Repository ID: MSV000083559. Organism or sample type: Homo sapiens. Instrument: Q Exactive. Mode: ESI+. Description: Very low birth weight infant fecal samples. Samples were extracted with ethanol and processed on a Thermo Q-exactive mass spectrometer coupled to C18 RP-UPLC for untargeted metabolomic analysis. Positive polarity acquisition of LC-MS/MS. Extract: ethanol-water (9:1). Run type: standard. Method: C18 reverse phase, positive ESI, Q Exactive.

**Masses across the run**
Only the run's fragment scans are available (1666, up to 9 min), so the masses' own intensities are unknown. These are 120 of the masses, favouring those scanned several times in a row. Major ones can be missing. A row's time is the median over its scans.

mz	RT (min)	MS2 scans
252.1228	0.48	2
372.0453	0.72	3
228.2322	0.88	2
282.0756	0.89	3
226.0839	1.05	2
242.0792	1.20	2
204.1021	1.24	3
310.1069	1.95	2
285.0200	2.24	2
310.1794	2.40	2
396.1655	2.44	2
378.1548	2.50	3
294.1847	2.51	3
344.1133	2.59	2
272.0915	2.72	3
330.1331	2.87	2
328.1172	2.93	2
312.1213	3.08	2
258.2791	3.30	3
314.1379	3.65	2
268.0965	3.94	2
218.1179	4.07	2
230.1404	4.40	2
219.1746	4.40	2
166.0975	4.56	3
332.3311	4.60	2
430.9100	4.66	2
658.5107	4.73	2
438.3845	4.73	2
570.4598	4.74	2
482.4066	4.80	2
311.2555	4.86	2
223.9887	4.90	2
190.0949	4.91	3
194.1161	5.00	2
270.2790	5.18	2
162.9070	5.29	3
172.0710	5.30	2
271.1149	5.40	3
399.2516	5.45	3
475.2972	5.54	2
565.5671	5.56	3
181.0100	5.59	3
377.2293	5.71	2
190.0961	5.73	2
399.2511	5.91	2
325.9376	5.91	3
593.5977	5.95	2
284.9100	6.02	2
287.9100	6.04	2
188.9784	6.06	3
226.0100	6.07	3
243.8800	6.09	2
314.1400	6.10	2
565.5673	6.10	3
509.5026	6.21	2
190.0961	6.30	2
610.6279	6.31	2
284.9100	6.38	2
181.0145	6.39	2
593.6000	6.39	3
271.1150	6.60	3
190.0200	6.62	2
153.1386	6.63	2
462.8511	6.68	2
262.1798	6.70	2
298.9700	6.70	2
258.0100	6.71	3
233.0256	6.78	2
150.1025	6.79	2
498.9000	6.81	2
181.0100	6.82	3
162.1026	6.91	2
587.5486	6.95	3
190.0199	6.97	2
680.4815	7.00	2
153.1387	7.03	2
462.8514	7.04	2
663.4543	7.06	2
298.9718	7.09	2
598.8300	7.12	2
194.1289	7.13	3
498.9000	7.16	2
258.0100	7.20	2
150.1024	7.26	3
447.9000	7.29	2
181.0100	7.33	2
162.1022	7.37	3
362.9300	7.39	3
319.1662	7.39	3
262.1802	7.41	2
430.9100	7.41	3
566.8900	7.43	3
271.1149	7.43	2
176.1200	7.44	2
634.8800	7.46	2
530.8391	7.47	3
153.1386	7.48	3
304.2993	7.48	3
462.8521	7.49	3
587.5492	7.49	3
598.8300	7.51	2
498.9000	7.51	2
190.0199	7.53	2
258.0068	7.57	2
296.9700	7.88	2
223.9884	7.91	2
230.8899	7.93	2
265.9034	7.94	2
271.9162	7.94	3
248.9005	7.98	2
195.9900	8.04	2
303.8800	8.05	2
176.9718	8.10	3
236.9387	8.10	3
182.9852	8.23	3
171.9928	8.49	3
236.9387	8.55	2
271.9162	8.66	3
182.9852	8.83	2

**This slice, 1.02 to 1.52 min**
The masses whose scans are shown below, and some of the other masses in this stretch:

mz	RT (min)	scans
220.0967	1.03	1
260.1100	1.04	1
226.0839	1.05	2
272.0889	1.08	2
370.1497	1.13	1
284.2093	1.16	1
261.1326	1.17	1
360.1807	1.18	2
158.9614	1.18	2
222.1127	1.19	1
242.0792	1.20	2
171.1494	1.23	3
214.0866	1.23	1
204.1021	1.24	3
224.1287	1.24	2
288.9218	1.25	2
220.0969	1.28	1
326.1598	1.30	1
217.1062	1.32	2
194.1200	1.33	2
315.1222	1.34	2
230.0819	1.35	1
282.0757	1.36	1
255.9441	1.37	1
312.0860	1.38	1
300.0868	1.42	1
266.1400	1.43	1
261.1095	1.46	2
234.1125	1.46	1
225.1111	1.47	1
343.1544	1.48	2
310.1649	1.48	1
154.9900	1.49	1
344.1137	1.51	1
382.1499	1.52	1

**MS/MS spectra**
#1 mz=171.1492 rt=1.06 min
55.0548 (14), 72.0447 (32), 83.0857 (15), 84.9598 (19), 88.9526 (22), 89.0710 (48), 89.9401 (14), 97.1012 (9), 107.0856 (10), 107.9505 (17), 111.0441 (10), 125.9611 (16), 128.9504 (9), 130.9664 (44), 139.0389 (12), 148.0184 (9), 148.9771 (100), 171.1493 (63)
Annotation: Ion formula probably C9H19N2O+. Much of the strong signal is not assigned to this ion.

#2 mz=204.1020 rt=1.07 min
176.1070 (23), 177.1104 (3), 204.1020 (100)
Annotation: Ion formula probably C12H14NO2+. Confidence 0.87.
Peaks: m/z 176.1070 C11H14NO+ (loss of CO) | m/z 204.1020 C12H14NO2+ precursor

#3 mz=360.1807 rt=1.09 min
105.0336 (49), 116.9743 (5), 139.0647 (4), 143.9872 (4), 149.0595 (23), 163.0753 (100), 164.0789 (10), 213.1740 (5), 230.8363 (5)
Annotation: Tentatively Di(propylene glycol) dibenzoate, CC(COCC(C)OC(=O)c1ccccc1)OC(=O)c1ccccc1 (C20H22O5, [M+NH4]+). Confidence 0.61. Likely class: Benzene and substituted derivatives.
Structure candidates for C20H22O5 [M+NH4]+, most likely first: Di(propylene glycol) dibenzoate, CC(COCC(C)OC(=O)c1ccccc1)OC(=O)c1ccccc1 (61%) | 2-(2-benzoyloxypropoxy)propyl benzoate, CC(COC(=O)c1ccccc1)OCC(C)OC(=O)c1ccccc1 (14%) | 2-(1-benzoyloxypropan-2-yloxy)propyl benzoate, CC(COC(=O)c1ccccc1)OC(C)COC(=O)c1ccccc1 (6%) | 3-(3-benzoyloxypropoxy)propyl benzoate, O=C(OCCCOCCCOC(=O)c1ccccc1)c1ccccc1 (4%) | not listed (15%)
Peaks: m/z 105.0336 C7H5O+ | m/z 149.0595 C9H9O2+ | m/z 163.0753 C10H11O2+ (loss of C10H15NO3)

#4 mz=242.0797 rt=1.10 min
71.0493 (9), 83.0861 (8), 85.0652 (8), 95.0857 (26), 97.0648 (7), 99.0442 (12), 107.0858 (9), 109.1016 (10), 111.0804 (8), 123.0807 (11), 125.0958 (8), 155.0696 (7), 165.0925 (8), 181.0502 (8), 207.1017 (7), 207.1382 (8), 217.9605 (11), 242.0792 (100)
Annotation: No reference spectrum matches. Formula: undetermined. By mass alone: 107.0858 C8H11+, 95.0857 C7H11+, 83.0861 C6H11+.

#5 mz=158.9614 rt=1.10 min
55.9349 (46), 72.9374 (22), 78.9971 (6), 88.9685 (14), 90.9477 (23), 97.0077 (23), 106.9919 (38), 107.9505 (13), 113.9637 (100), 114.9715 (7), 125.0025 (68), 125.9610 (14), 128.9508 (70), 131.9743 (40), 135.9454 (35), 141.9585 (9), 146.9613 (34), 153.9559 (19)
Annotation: Reads as salt cluster ion. Confidence 0.80.

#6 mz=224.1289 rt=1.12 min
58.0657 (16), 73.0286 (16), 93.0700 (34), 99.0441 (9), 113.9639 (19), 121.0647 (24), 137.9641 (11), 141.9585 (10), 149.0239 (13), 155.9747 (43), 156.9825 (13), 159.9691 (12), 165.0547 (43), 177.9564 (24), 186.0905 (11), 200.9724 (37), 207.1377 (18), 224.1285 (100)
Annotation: Composition C12H18NO3+; not identified further. This scan alone may not settle the call.

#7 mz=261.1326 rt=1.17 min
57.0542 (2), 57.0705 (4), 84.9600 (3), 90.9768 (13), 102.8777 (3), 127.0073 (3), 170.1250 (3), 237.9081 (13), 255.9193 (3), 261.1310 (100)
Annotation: Composition C10H22NaO6+; not identified further. Another ion of the same compound would help confirm this.

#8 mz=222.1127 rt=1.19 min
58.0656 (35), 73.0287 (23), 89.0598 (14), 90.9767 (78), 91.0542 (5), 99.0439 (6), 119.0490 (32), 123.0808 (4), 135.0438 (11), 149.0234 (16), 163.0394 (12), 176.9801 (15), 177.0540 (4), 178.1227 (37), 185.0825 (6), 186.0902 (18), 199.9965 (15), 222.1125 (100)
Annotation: Ion formula probably C12H16NO3+. Confidence 0.61.
Peaks: m/z 58.0656 C3H8N+ (loss of C9H8O3) | m/z 73.0287 C3H5O2+ (loss of C9H11NO) | m/z 91.0542 C7H7+ (loss of C5H9NO3) | m/z 99.0439 C5H7O2+ (loss of C7H9NO) | m/z 119.0490 C8H7O+ (loss of C4H9NO2) | m/z 123.0808 C8H11O+ (loss of C4H5NO2) | m/z 135.0438 C8H7O2+ (loss of C4H9NO) | m/z 149.0234 C8H5O3+ (loss of C4H11N) | m/z 163.0394 C9H7O3+ (loss of C3H9N) | m/z 177.0540 C10H9O3+ (loss of C2H7N) | m/z 178.1227 C11H16NO+ (loss of CO2) | m/z 186.0902 C12H12NO+ (loss of 2 H2O) | m/z 222.1125 C12H16NO3+ precursor

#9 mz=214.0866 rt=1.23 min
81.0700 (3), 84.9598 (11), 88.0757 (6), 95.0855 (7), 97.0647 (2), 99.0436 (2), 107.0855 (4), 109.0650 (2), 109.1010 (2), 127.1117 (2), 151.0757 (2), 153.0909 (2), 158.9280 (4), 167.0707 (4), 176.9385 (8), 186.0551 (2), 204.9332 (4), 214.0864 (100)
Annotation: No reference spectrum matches. Formula: undetermined. Precursor loses C2H4 to 186.0551. By mass alone: 88.0757 C4H10NO+, 81.0700 C6H9+.

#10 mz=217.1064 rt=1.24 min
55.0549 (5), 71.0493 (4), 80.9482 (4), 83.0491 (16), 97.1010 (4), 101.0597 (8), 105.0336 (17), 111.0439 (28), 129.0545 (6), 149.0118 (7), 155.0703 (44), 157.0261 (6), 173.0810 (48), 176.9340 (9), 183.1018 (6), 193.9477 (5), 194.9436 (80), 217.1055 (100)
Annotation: Ion formula probably C9H14N4NaO+. This scan alone may not settle the call.

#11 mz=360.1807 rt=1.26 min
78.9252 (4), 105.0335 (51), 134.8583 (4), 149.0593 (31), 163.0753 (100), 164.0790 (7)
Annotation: Tentatively Di(propylene glycol) dibenzoate, CC(COCC(C)OC(=O)c1ccccc1)OC(=O)c1ccccc1 (C20H22O5, [M+NH4]+). Confidence 0.61. Likely class: Benzene and substituted derivatives.
Structure candidates for C20H22O5 [M+NH4]+, most likely first: Di(propylene glycol) dibenzoate, CC(COCC(C)OC(=O)c1ccccc1)OC(=O)c1ccccc1 (61%) | 2-(2-benzoyloxypropoxy)propyl benzoate, CC(COC(=O)c1ccccc1)OCC(C)OC(=O)c1ccccc1 (14%) | 2-(1-benzoyloxypropan-2-yloxy)propyl benzoate, CC(COC(=O)c1ccccc1)OC(C)COC(=O)c1ccccc1 (6%) | 3-(3-benzoyloxypropoxy)propyl benzoate, O=C(OCCCOCCCOC(=O)c1ccccc1)c1ccccc1 (4%) | not listed (15%)
Peaks: m/z 105.0335 C7H5O+ | m/z 149.0593 C9H9O2+ | m/z 163.0753 C10H11O2+ (loss of C10H15NO3)

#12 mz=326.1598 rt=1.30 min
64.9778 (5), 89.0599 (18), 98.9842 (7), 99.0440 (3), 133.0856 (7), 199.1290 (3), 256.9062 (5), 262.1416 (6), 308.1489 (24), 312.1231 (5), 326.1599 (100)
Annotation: C16H24NO6+; most likely C16H23NO6 as [M+H]+. No structure assigned. Confidence 0.80.
Peaks: m/z 89.0599 C4H9O2+ | m/z 99.0440 C5H7O2+ | m/z 133.0856 C6H13O3+ (loss of C10H11NO3) | m/z 308.1489 C16H22NO5+ (loss of H2O) | m/z 326.1599 C16H24NO6+ precursor

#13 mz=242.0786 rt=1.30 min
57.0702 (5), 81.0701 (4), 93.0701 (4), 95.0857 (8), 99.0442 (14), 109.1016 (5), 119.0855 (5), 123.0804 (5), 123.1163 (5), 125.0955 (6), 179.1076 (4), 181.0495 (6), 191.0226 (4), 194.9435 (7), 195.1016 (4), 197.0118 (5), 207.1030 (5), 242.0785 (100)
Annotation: Ion formula probably C12H13NNaO3+. Confidence 0.51.
Peaks: m/z 57.0702 C4H9+ (loss of C8H4NNaO3) | m/z 81.0701 C6H9+ (loss of C6H4NNaO3) | m/z 93.0701 C7H9+ (loss of C5H4NNaO3) | m/z 95.0857 C7H11+ (loss of C5H2NNaO3) | m/z 99.0442 C5H7O2+ (loss of C7H6NNaO) | m/z 119.0855 C9H11+ (loss of C3H2NNaO3) | m/z 123.0804 C8H11O+ (loss of C4H2NNaO2) | m/z 242.0785 C12H13NNaO3+ precursor

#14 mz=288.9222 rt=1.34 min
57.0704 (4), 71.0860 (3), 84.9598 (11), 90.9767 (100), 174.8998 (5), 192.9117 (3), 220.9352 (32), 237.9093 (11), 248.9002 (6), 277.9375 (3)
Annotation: Reads as inorganic or metal-containing ion. Confidence 0.80.

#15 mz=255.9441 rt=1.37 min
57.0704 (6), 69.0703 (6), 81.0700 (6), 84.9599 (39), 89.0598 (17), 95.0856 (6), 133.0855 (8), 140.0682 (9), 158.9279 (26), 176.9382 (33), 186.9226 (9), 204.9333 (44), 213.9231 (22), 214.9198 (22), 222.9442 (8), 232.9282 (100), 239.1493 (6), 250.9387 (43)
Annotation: Reads as inorganic or metal-containing ion. Confidence 0.80.

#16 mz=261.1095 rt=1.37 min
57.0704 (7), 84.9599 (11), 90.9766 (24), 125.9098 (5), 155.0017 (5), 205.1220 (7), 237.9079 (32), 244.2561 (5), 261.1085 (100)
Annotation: Reads as inorganic or metal-containing ion. Confidence 0.80.

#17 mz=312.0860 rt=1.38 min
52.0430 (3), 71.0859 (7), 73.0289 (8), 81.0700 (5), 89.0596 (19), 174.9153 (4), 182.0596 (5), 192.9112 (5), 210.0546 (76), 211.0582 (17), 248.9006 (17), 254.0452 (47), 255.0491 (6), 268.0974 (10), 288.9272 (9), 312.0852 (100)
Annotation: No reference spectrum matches. Formula candidates: C17H14NO5+ 0.58. The first would be C17H13NO5 as [M+H]+. Under C17H14NO5+: assigned product ions: 268.0974 C16H14NO3+, 254.0452 C14H8NO4+, 210.0546 C13H8NO2+, 182.0596 C12H8NO+, 73.0289 C3H5O2+. Precursor loses CO2 to 268.0974.

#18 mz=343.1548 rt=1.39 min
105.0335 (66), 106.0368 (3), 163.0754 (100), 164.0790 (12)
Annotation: Tentatively Di(propylene glycol) dibenzoate, CC(COCC(C)OC(=O)c1ccccc1)OC(=O)c1ccccc1 (C20H22O5, [M+H]+). Confidence 0.61. Likely class: Benzene and substituted derivatives.
Structure candidates for C20H22O5 [M+H]+, most likely first: Di(propylene glycol) dibenzoate, CC(COCC(C)OC(=O)c1ccccc1)OC(=O)c1ccccc1 (61%) | 2-(2-benzoyloxypropoxy)propyl benzoate, CC(COC(=O)c1ccccc1)OCC(C)OC(=O)c1ccccc1 (11%) | 3-(3-benzoyloxypropoxy)propyl benzoate, O=C(OCCCOCCCOC(=O)c1ccccc1)c1ccccc1 (10%) | 2-(1-benzoyloxypropan-2-yloxy)propyl benzoate, CC(COC(=O)c1ccccc1)OC(C)COC(=O)c1ccccc1 (9%) | not listed (9%)
Peaks: m/z 105.0335 C7H5O+ | m/z 163.0754 C10H11O2+ (loss of C10H12O3)

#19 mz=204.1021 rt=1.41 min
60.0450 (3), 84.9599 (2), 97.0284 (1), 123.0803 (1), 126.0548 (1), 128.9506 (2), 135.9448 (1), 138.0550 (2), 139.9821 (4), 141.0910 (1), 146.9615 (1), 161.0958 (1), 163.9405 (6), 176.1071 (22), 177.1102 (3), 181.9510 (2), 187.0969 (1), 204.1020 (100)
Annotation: Composition C12H14NO2+; not identified further. This scan alone may not settle the call. Confidence 0.97.
Peaks: m/z 60.0450 C2H6NO+ (loss of C10H8O) | m/z 97.0284 C5H5O2+ (loss of C7H9N) | m/z 123.0803 C8H11O+ (loss of C4H3NO) | m/z 126.0548 C6H8NO2+ (loss of C6H6) | m/z 138.0550 C7H8NO2+ (loss of C5H6) | m/z 176.1071 C11H14NO+ (loss of CO) | m/z 204.1020 C12H14NO2+ precursor

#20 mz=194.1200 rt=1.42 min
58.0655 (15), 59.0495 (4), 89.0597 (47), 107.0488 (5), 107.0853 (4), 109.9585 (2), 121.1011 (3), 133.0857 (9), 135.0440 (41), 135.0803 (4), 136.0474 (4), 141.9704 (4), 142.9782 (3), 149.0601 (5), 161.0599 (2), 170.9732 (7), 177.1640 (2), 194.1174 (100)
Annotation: C11H16NO2+; most likely C11H15NO2 as [M+H]+. No structure assigned. Confidence 0.86.
Peaks: m/z 58.0655 C3H8N+ (loss of C8H8O2) | m/z 59.0495 C3H7O+ (loss of C8H9NO) | m/z 107.0488 C7H7O+ (loss of C4H9NO) | m/z 107.0853 C8H11+ (loss of C3H5NO2) | m/z 121.1011 C9H13+ (loss of C2H3NO2) | m/z 135.0440 C8H7O2+ (loss of C3H9N) | m/z 135.0803 C9H11O+ (loss of C2H5NO) | m/z 149.0601 C9H9O2+ (loss of C2H7N) | m/z 194.1174 C11H16NO2+ precursor

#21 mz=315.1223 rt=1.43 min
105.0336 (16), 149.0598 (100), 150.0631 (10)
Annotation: [M+H]+ of C18H18O5, probably Diethylene glycol dibenzoate, O=C(OCCOCCOC(=O)c1ccccc1)c1ccccc1. Confidence 0.84.
Structure candidates for C18H18O5 [M+H]+, most likely first: Diethylene glycol dibenzoate, O=C(OCCOCCOC(=O)c1ccccc1)c1ccccc1 (84%) | not listed (16%)
Peaks: m/z 105.0336 C7H5O+ benzoyl | m/z 149.0598 C9H9O2+ (*CCOC(=O)c1ccccc1)

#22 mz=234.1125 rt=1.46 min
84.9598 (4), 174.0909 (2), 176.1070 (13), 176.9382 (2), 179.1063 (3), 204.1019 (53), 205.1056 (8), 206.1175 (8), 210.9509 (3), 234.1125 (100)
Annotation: C13H16NO3+; most likely C13H15NO3 as [M+H]+. No structure assigned. Confidence 0.76.
Peaks: m/z 174.0909 C11H12NO+ (loss of C2H4O2) | m/z 176.1070 C11H14NO+ (loss of C2H2O2) | m/z 179.1063 C11H15O2+ (loss of C2HNO) | m/z 204.1019 C12H14NO2+ (loss of CH2O) | m/z 206.1175 C12H16NO2+ (loss of CO) | m/z 234.1125 C13H16NO3+ precursor

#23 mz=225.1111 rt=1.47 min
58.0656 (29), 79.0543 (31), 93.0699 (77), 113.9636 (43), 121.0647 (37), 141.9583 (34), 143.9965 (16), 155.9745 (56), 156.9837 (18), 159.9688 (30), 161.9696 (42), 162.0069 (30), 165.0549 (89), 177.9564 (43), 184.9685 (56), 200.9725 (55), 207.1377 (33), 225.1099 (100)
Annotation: Ion formula probably C10H18NaO4+. This scan alone may not settle the call. Much of the strong signal is not assigned to this ion.

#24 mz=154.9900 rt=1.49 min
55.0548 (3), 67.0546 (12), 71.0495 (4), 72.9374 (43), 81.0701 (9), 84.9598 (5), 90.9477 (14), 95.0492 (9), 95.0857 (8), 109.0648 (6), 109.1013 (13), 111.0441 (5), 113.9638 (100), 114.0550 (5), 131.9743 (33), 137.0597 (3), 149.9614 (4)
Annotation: Probably not a sample metabolite as such: iron adduct ion, FeC4H7N2O+. Confidence 0.96.

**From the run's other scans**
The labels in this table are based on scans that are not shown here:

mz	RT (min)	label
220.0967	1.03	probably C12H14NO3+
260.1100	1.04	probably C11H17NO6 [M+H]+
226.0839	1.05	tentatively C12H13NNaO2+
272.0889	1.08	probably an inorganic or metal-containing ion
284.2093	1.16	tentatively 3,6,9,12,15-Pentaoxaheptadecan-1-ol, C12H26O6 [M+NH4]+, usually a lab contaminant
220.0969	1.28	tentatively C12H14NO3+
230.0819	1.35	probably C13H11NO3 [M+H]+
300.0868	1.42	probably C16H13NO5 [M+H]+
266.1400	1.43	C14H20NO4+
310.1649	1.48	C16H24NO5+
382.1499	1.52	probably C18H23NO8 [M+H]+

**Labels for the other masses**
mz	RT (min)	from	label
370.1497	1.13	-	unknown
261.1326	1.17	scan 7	probably C10H22NaO6+
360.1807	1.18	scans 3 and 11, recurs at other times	tentatively Di(propylene glycol) dibenzoate, C20H22O5 [M+NH4]+, usually a lab contaminant (perhaps background, or a peak's tail)
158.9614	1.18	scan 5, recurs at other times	probably a salt cluster ion (perhaps background, or a peak's tail)
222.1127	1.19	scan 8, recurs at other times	tentatively C12H16NO3+ (perhaps background, or a peak's tail)
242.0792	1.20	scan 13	tentatively C12H13NNaO3+
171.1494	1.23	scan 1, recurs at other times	tentatively C9H19N2O+ (the spectrum may be mixed) (perhaps background, or a peak's tail)
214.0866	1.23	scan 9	unknown
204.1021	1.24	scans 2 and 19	tentatively C12H14NO2+
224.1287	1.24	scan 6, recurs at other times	probably C12H18NO3+ (perhaps background, or a peak's tail)
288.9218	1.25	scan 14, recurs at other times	probably an inorganic or metal-containing ion (perhaps background, or a peak's tail)
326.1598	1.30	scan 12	probably C16H23NO6 [M+H]+
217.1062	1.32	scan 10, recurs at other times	tentatively C9H14N4NaO+ (perhaps background, or a peak's tail)
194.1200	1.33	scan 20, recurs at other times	probably C11H15NO2 [M+H]+ (perhaps background, or a peak's tail)
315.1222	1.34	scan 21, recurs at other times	likely Diethylene glycol dibenzoate, C18H18O5 [M+H]+, usually a lab contaminant (perhaps background, or a peak's tail)
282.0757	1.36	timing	probably [M+H-H2O]+ of the molecule that gives 300.0868 (C16H13NO5)
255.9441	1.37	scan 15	probably an inorganic or metal-containing ion
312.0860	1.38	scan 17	unknown
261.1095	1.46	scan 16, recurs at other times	probably an inorganic or metal-containing ion (perhaps background, or a peak's tail)
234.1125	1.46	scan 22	probably C13H15NO3 [M+H]+
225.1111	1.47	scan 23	tentatively C10H18NaO4+ (the spectrum may be mixed)
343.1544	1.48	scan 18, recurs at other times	tentatively Di(propylene glycol) dibenzoate, C20H22O5 [M+H]+, usually a lab contaminant (perhaps background, or a peak's tail)
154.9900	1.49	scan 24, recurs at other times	probably an iron adduct ion (perhaps background, or a peak's tail)
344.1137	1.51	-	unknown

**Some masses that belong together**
- At 1.42 min, 2 masses probably come from one molecule, C16H13NO5: 300.0868 [M+H]+ and 282.0757 [M+H-H2O]+.